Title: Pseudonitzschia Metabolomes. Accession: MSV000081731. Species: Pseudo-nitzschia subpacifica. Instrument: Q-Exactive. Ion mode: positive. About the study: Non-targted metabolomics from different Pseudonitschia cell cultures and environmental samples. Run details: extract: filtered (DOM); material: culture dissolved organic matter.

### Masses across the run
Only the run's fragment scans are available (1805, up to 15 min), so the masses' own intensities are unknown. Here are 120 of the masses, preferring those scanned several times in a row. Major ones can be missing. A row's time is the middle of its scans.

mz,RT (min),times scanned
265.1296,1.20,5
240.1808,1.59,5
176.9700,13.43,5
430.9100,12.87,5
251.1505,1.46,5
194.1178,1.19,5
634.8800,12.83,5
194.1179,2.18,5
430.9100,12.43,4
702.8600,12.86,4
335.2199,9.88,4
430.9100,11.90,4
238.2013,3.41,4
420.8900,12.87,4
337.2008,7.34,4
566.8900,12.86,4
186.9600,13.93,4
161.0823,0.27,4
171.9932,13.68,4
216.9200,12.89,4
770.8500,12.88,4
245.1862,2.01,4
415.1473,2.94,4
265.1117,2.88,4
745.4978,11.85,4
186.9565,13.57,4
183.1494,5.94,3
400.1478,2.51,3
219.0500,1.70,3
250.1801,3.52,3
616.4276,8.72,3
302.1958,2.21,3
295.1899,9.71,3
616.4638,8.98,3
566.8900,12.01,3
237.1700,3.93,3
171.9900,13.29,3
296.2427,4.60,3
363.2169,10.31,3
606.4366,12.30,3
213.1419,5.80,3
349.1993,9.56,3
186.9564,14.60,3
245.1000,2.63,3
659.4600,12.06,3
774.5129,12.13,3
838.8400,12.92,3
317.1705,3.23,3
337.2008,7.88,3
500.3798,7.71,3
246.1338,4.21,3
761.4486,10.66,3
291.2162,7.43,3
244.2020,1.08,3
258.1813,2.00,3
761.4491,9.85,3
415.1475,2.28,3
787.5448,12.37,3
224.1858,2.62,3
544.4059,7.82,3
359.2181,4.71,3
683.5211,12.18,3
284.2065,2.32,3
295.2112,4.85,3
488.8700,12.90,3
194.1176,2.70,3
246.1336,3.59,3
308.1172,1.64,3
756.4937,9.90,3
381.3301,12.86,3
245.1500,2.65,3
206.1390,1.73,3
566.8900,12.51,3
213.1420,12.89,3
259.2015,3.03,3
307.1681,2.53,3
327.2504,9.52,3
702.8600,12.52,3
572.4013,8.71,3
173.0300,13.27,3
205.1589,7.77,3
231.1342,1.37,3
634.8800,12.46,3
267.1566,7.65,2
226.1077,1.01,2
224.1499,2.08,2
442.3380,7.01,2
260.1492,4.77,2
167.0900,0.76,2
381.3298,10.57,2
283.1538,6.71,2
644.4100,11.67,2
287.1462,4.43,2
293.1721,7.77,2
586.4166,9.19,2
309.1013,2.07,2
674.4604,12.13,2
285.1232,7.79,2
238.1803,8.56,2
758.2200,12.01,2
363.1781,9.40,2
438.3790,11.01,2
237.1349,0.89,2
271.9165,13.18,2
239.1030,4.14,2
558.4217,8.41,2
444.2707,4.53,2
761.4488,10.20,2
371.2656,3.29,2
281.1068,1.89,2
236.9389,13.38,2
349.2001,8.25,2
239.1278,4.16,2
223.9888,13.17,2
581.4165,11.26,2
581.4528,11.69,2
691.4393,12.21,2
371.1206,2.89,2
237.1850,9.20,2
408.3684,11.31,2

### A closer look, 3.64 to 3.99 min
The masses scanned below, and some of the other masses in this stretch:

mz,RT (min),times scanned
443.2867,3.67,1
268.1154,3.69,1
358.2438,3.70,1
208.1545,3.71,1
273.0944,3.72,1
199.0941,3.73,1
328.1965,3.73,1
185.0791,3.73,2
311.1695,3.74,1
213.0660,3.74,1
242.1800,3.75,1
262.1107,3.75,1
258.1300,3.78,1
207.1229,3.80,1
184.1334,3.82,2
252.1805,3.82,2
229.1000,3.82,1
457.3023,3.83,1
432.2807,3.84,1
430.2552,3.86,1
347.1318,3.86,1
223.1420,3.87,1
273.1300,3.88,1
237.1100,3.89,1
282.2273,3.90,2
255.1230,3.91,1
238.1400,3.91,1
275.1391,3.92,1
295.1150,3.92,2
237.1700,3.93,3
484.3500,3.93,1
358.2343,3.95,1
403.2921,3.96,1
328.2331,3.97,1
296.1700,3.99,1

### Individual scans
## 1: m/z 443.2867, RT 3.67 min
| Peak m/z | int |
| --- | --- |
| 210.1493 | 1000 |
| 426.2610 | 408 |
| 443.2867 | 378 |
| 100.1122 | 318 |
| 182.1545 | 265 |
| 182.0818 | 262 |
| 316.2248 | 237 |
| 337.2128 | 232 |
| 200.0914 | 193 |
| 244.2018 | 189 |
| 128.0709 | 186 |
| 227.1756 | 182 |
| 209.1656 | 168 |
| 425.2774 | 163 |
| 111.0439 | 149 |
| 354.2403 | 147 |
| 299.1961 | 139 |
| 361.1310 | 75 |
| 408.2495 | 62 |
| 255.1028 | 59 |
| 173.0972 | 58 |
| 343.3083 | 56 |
C21H39N4O6+; most likely C21H38N4O6 as [M+H]+. No structure assigned. Estimated probability 0.86. Class: Carboxylic acids and derivatives.
Peaks:
- 100.1122 = C6H14N+
- 111.0439 = C6H7O2+
- 128.0709 = C6H10NO2+
- 173.0972 = C12H13O+
- 182.0818 = C9H12NO3+
- 182.1545 = C11H20NO+
- 200.0914 = C9H14NO4+
- 209.1656 = C12H21N2O+
- 210.1493 = C12H20NO2+
- 227.1756 = C12H23N2O2+
- 244.2018 = C12H26N3O2+
- 299.1961 = C15H27N2O4+
- 337.2128 = C18H29N2O4+
- 343.3083 = C18H39N4O2+
- 408.2495 = C21H34N3O5+
- 425.2774 = C21H37N4O5+
- 426.2610 = C21H36N3O6+
- 443.2867 = C21H39N4O6+ (precursor)

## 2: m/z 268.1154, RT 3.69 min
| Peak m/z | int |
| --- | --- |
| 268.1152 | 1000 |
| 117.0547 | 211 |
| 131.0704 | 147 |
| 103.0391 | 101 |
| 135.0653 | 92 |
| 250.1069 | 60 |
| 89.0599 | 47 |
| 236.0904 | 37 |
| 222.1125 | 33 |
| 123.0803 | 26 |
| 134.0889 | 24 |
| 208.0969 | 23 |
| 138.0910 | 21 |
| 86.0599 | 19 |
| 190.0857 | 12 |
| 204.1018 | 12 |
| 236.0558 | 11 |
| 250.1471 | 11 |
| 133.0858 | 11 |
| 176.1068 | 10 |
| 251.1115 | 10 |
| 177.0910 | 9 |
C11H19NNaO5+; most likely C11H19NO5 as [M+Na]+. No structure assigned. Estimated probability 0.92. Class: Carboxylic acids and derivatives. Another ion of the same compound would help confirm this.
Peaks:
- 86.0599 = C4H8NO+
- 89.0599 = C4H9O2+
- 103.0391 = C4H7O3+
- 117.0547 = C5H9O3+
- 123.0803 = C8H11O+
- 131.0704 = C6H11O3+
- 133.0858 = C6H13O3+
- 135.0653 = C5H11O4+
- 138.0910 = C8H12NO+
- 176.1068 = C11H14NO+
- 177.0910 = C11H13O2+
- 190.0857 = C11H12NO2+
- 208.0969 = C11H14NO3+
- 236.0904 = C10H15NNaO4+
- 268.1152 = C11H19NNaO5+ (precursor)

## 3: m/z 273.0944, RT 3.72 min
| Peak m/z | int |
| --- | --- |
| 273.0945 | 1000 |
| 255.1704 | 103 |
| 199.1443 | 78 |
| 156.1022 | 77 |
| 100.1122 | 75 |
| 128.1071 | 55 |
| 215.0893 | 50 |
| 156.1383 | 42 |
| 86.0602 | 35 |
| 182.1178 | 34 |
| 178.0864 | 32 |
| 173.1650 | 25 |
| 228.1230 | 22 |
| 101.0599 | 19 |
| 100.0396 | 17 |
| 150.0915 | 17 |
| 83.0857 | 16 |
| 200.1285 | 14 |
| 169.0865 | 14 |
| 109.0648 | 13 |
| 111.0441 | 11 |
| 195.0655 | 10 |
Fragments with one fitting formula: 150.0915 C9H12NO+, 111.0441 C6H7O2+, 109.0648 C7H9O+, 101.0599 C5H9O2+, 100.0396 C4H6NO2+, 86.0602 C4H8NO+, 83.0857 C6H11+. Formula: undetermined. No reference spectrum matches.

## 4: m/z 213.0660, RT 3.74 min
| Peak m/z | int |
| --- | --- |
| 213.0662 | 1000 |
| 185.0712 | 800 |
C12H9N2O2+; most likely C12H8N2O2 as [M+H]+. No structure assigned. Estimated probability 0.98.
Chance of each structure for C12H8N2O2 [M+H]+:
- 9H-pyrido[3,4-b]indole-3-carboxylic acid, O=C(O)c1cc2c(cn1)[nH]c1ccccc12: 0.22
- something else: 0.78
Peaks:
- 185.0712 = C11H9N2O+
- 213.0662 = C12H9N2O2+ (precursor)

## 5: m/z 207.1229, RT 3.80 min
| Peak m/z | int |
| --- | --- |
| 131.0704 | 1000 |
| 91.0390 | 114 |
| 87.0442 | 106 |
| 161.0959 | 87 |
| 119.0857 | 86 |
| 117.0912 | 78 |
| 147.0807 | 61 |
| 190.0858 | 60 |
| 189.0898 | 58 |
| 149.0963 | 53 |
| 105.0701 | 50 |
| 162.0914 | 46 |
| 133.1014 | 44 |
Tentative composition C9H19O5+. Estimated probability 0.79.
Chance of each structure for C9H18O5 [M+H]+:
- 2-(2-hydroxypropoxy)propyl 2-hydroxypropanoate, CC(O)COC(C)COC(=O)C(C)O: 0.13
- CC(O)COCC(C)OC(=O)C(C)O (in silico): 0.05
- something else: 0.82
Peaks:
- 87.0442 = C4H7O2+
- 91.0390 = C3H7O3+
- 105.0701 = C8H9+
- 117.0912 = C6H13O2+
- 131.0704 = C6H11O3+

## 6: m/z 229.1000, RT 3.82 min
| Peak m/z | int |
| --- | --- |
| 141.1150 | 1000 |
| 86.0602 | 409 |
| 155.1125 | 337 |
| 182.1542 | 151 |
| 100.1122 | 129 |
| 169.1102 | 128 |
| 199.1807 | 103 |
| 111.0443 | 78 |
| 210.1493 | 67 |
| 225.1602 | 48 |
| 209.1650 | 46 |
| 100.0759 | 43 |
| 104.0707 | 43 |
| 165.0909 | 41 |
Fragments with one fitting formula: 111.0443 C6H7O2+, 100.1122 C6H14N+, 86.0602 C4H8NO+. Formula: undetermined. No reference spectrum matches.

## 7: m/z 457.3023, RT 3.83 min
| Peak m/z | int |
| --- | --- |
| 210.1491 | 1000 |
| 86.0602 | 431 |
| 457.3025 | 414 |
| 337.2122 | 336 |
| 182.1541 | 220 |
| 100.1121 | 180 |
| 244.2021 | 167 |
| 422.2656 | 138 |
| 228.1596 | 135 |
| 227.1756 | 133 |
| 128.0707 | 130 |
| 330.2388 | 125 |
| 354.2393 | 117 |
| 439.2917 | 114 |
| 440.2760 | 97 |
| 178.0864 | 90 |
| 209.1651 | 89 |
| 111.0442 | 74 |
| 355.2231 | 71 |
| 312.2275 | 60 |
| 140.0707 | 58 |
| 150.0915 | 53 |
C22H41N4O6+; most likely C22H40N4O6 as [M+H]+. No structure assigned. Estimated probability 0.98. Class: Carboxylic acids and derivatives.
Chance of each structure for C22H40N4O6 [M+H]+:
- NC(=O)CCCCC(=O)NCCCCCCNC(=O)CCCCC(=O)NCCCC(=O)O (in silico): 0.16
- something else: 0.84
Peaks:
- 86.0602 = C4H8NO+
- 100.1121 = C6H14N+
- 111.0442 = C6H7O2+
- 128.0707 = C6H10NO2+
- 140.0707 = C7H10NO2+
- 150.0915 = C9H12NO+
- 178.0864 = C10H12NO2+
- 182.1541 = C11H20NO+
- 209.1651 = C12H21N2O+
- 210.1491 = C12H20NO2+
- 227.1756 = C12H23N2O2+
- 228.1596 = C12H22NO3+
- 244.2021 = C12H26N3O2+
- 312.2275 = C16H30N3O3+
- 330.2388 = C16H32N3O4+
- 337.2122 = C18H29N2O4+
- 354.2393 = C18H32N3O4+
- 355.2231 = C18H31N2O5+
- 422.2656 = C22H36N3O5+
- 439.2917 = C22H39N4O5+
- 440.2760 = C22H38N3O6+
- 457.3025 = C22H41N4O6+ (precursor)

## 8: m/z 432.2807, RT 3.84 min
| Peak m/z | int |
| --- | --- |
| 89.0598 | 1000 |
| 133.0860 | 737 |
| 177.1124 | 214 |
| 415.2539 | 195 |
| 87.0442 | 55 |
[M+NH4]+ of C18H38O10, probably Nonaethylene glycol, OCCOCCOCCOCCOCCOCCOCCOCCOCCO. Estimated probability 0.88. Class: Organooxygen compounds.
Chance of each structure for C18H38O10 [M+NH4]+:
- Nonaethylene glycol, OCCOCCOCCOCCOCCOCCOCCOCCOCCO: 0.88
- something else: 0.12
Peaks:
- 87.0442 = C4H7O2+
- 89.0598 = C4H9O2+ (*CCOCCO)
- 133.0860 = C6H13O3+ (*CCOCCOCCO)
- 177.1124 = C8H17O4+ (*CCOCCOCCOCCO)
- 415.2539 = C18H39O10+

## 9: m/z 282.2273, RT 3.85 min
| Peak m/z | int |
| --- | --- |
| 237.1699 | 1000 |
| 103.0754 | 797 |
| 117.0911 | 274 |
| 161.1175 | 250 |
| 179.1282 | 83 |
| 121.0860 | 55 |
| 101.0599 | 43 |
C13H32NO5+; most likely C13H28O5 as [M+NH4]+. No structure assigned. Estimated probability 0.76.
Peaks:
- 101.0599 = C5H9O2+
- 103.0754 = C5H11O2+
- 117.0911 = C6H13O2+
- 121.0860 = C5H13O3+
- 179.1282 = C8H19O4+
- 237.1699 = C11H25O5+

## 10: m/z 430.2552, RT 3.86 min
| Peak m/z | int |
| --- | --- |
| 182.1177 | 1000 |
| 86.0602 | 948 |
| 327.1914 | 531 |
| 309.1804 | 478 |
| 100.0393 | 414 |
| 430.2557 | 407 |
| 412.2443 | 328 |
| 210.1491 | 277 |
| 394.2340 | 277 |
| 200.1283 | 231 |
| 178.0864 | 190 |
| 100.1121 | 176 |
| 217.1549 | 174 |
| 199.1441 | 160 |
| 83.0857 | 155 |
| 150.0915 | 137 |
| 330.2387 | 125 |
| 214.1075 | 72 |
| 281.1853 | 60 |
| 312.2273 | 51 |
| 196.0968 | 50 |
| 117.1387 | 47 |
C20H36N3O7+; most likely C20H35N3O7 as [M+H]+. No structure assigned. Estimated probability 0.99. Class: Carboxylic acids and derivatives.
Chance of each structure for C20H35N3O7 [M+H]+:
- O=C(O)CCCNC(=O)CCCCC(=O)NCCCCCCNC(=O)CCC(=O)O (in silico): 0.17
- something else: 0.83
Peaks:
- 83.0857 = C6H11+
- 86.0602 = C4H8NO+
- 100.0393 = C4H6NO2+
- 100.1121 = C6H14N+
- 117.1387 = C6H17N2+
- 150.0915 = C9H12NO+
- 178.0864 = C10H12NO2+
- 182.1177 = C10H16NO2+
- 196.0968 = C10H14NO3+
- 199.1441 = C10H19N2O2+
- 200.1283 = C10H18NO3+
- 210.1491 = C12H20NO2+
- 214.1075 = C10H16NO4+
- 217.1549 = C10H21N2O3+
- 281.1853 = C15H25N2O3+
- 309.1804 = C16H25N2O4+
- 327.1914 = C16H27N2O5+
- 330.2387 = C16H32N3O4+
- 394.2340 = C20H32N3O5+
- 412.2443 = C20H34N3O6+
- 430.2557 = C20H36N3O7+ (precursor)

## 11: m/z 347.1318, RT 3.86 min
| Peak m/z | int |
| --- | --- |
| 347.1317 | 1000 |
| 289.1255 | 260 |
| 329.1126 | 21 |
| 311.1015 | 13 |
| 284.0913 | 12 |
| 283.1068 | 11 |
Tentative composition C13H24NaO9+. Estimated probability 0.65.
Chance of each structure for C13H24O9 [M+Na]+:
- COC(=O)COCCOCCOCCOCCOCC(=O)O: 0.46
- something else: 0.54
Peaks:
- 289.1255 = C11H22NaO7+
- 347.1317 = C13H24NaO9+ (precursor)

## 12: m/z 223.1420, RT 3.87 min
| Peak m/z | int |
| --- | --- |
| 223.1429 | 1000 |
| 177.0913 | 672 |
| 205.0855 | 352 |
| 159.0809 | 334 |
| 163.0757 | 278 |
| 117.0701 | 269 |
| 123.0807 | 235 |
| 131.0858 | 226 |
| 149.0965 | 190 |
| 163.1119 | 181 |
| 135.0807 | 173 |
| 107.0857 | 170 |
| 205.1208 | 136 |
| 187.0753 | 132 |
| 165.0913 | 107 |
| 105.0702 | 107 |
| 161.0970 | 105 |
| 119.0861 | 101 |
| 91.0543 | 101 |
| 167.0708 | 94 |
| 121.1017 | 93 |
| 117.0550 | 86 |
The ion is C10H20N2NaO2+. Another ion of the same compound would help confirm this.

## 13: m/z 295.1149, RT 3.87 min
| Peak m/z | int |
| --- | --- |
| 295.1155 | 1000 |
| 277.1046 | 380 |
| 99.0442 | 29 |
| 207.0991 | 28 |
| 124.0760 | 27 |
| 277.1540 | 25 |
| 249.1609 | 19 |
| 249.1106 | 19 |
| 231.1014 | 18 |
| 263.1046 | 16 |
Tentative composition C13H20NaO6+. Estimated probability 0.51.
Peaks:
- 99.0442 = C5H7O2+
- 207.0991 = C10H16NaO3+
- 249.1106 = C12H18NaO4+
- 277.1046 = C13H18NaO5+
- 295.1155 = C13H20NaO6+ (precursor)

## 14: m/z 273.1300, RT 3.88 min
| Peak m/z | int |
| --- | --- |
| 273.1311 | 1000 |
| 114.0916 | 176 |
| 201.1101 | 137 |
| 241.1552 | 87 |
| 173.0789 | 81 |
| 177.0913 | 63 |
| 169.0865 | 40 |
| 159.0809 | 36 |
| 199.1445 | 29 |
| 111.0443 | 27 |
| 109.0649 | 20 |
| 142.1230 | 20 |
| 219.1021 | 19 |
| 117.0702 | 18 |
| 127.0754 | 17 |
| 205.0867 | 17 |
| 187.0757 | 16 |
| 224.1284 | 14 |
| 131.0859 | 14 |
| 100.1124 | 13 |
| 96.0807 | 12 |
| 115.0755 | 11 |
Tentative composition C11H22NaO6+. This scan alone may not settle the call. Estimated probability 0.74.
Peaks:
- 109.0649 = C7H9O+
- 111.0443 = C6H7O2+
- 115.0755 = C6H11O2+
- 117.0702 = C9H9+
- 127.0754 = C7H11O2+
- 131.0859 = C10H11+
- 169.0865 = C9H13O3+
- 173.0789 = C6H14NaO4+
- 177.0913 = C11H13O2+
- 201.1101 = C8H18NaO4+
- 273.1311 = C11H22NaO6+ (precursor)

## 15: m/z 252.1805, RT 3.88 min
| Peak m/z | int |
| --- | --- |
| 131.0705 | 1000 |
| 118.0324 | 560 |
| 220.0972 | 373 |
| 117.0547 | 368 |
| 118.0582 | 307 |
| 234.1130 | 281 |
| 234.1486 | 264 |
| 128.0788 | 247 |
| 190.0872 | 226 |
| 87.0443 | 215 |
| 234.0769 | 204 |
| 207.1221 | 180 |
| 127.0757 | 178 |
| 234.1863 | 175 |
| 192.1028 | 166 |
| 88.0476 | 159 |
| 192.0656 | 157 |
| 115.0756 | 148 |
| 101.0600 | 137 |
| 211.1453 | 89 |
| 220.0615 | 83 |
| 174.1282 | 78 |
Losses from the precursor: C2H7N to 207.1221. Formula: undetermined. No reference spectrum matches.

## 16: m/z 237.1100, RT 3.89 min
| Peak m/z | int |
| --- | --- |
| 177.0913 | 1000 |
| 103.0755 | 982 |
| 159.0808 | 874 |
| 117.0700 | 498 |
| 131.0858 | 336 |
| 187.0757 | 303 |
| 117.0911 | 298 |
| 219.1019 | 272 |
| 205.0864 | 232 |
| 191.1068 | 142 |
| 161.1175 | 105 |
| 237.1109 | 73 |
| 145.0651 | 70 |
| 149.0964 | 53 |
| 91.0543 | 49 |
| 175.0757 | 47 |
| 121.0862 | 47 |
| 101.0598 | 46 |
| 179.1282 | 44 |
Fragments with one fitting formula: 161.1175 C8H17O3+, 117.0911 C6H13O2+, 103.0755 C5H11O2+. Formula candidates: C11H18NaO4+ 0.30. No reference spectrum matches.

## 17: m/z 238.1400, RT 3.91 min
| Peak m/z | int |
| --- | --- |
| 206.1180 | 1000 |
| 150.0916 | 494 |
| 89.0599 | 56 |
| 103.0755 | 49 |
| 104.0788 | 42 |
Fragments with one fitting formula: 89.0599 C4H9O2+. Formula: undetermined. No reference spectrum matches.

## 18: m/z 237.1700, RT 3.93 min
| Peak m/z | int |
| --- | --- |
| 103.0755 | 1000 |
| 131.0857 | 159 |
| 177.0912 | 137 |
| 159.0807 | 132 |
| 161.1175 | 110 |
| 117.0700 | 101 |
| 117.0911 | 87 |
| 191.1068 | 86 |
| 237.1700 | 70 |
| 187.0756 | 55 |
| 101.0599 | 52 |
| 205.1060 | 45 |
C11H25O5+; most likely C11H24O5 as [M+H]+. No structure assigned. Estimated probability 0.93. Class: Organooxygen compounds. This scan alone may not settle the call.
Peaks:
- 101.0599 = C5H9O2+
- 103.0755 = C5H11O2+
- 117.0700 = C9H9+
- 117.0911 = C6H13O2+
- 161.1175 = C8H17O3+
- 237.1700 = C11H25O5+ (precursor)

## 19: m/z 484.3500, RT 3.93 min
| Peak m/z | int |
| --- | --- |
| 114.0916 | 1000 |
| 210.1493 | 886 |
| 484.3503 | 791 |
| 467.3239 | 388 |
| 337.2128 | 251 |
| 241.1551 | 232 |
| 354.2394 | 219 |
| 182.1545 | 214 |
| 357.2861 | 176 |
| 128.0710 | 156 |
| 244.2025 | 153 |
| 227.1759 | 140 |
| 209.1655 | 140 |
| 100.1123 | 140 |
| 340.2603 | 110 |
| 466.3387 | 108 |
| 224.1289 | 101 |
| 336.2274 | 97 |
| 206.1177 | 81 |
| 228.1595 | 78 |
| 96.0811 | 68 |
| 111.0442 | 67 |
C24H46N5O5+; most likely C24H45N5O5 as [M+H]+. No structure assigned. Estimated probability 0.98.
Peaks:
- 96.0811 = C6H10N+
- 100.1123 = C6H14N+
- 111.0442 = C6H7O2+
- 114.0916 = C6H12NO+
- 128.0710 = C6H10NO2+
- 182.1545 = C11H20NO+
- 206.1177 = C12H16NO2+
- 209.1655 = C12H21N2O+
- 210.1493 = C12H20NO2+
- 224.1289 = C12H18NO3+
- 227.1759 = C12H23N2O2+
- 228.1595 = C12H22NO3+
- 241.1551 = C12H21N2O3+
- 244.2025 = C12H26N3O2+
- 336.2274 = C18H30N3O3+
- 337.2128 = C18H29N2O4+
- 340.2603 = C18H34N3O3+
- 354.2394 = C18H32N3O4+
- 357.2861 = C18H37N4O3+
- 466.3387 = C24H44N5O4+
- 467.3239 = C24H43N4O5+
- 484.3503 = C24H46N5O5+ (precursor)

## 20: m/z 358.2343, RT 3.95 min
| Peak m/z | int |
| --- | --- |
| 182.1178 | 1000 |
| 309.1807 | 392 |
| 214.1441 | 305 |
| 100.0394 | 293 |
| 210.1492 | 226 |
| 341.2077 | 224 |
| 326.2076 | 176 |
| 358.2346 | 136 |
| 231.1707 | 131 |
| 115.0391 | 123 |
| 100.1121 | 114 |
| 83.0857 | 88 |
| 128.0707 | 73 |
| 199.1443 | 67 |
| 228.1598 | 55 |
The ion is C17H32N3O5+. Estimated probability 1.00.
Peaks:
- 83.0857 = C6H11+
- 100.0394 = C4H6NO2+
- 100.1121 = C6H14N+
- 115.0391 = C5H7O3+
- 128.0707 = C6H10NO2+
- 182.1178 = C10H16NO2+
- 199.1443 = C10H19N2O2+
- 210.1492 = C12H20NO2+
- 214.1441 = C11H20NO3+
- 228.1598 = C12H22NO3+
- 231.1707 = C11H23N2O3+
- 309.1807 = C16H25N2O4+
- 326.2076 = C16H28N3O4+
- 341.2077 = C17H29N2O5+
- 358.2346 = C17H32N3O5+ (precursor)

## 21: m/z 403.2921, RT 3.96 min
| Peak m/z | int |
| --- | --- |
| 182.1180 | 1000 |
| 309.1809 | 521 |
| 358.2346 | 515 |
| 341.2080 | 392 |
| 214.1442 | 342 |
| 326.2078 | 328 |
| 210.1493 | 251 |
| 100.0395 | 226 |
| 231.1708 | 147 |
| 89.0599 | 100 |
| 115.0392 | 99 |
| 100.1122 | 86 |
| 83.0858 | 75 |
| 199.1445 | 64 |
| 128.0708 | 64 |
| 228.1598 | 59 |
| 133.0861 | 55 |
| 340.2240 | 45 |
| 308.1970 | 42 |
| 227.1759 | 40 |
Losses from the precursor: C2H7N to 358.2346. Fragments with one fitting formula: 133.0861 C6H13O3+, 128.0708 C6H10NO2+, 115.0392 C5H7O3+, 100.1122 C6H14N+, 100.0395 C4H6NO2+, 89.0599 C4H9O2+, 83.0858 C6H11+. Formula candidates: C19H39N4O5+ 0.37. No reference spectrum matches.

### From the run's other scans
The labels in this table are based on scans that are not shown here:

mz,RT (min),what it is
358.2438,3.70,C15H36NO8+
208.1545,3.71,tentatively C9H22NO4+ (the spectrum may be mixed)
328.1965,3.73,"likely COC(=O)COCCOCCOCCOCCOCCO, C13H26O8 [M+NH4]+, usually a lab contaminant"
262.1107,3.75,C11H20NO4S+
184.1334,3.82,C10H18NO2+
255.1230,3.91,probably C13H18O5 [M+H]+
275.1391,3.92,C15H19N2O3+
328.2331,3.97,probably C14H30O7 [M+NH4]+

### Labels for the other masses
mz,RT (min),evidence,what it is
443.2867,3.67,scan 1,probably C21H38N4O6 [M+H]+
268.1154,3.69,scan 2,probably C11H19NO5 [M+Na]+
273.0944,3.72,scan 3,unknown
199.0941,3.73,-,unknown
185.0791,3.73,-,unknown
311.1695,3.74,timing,"probably [M+H]+ of the molecule that gives 328.1965 (likely COC(=O)COCCOCCOCCOCCOCCO), usually a lab contaminant"
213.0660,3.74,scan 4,probably C12H8N2O2 [M+H]+
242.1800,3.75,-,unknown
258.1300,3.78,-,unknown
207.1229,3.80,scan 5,tentatively C9H19O5+
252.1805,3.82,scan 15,unknown
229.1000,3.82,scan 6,unknown
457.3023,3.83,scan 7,probably C22H40N4O6 [M+H]+
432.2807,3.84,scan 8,"likely Nonaethylene glycol, C18H38O10 [M+NH4]+, usually a lab contaminant"
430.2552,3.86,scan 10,probably C20H35N3O7 [M+H]+
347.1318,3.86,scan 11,tentatively C13H24NaO9+
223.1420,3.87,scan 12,probably C10H20N2NaO2+
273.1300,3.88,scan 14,tentatively C11H22NaO6+
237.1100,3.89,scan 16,unknown
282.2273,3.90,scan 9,probably C13H28O5 [M+NH4]+
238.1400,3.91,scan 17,unknown
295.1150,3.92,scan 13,tentatively C13H20NaO6+
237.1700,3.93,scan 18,probably C11H24O5 [M+H]+
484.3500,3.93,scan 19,probably C24H45N5O5 [M+H]+
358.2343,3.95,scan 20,C17H32N3O5+
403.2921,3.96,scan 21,unknown
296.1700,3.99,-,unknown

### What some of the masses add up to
- At 3.73 min, 2 masses probably come from one molecule, likely COC(=O)COCCOCCOCCOCCOCCO (C13H26O8), usually a lab contaminant: 328.1965 [M+NH4]+ and 311.1695 [M+H]+.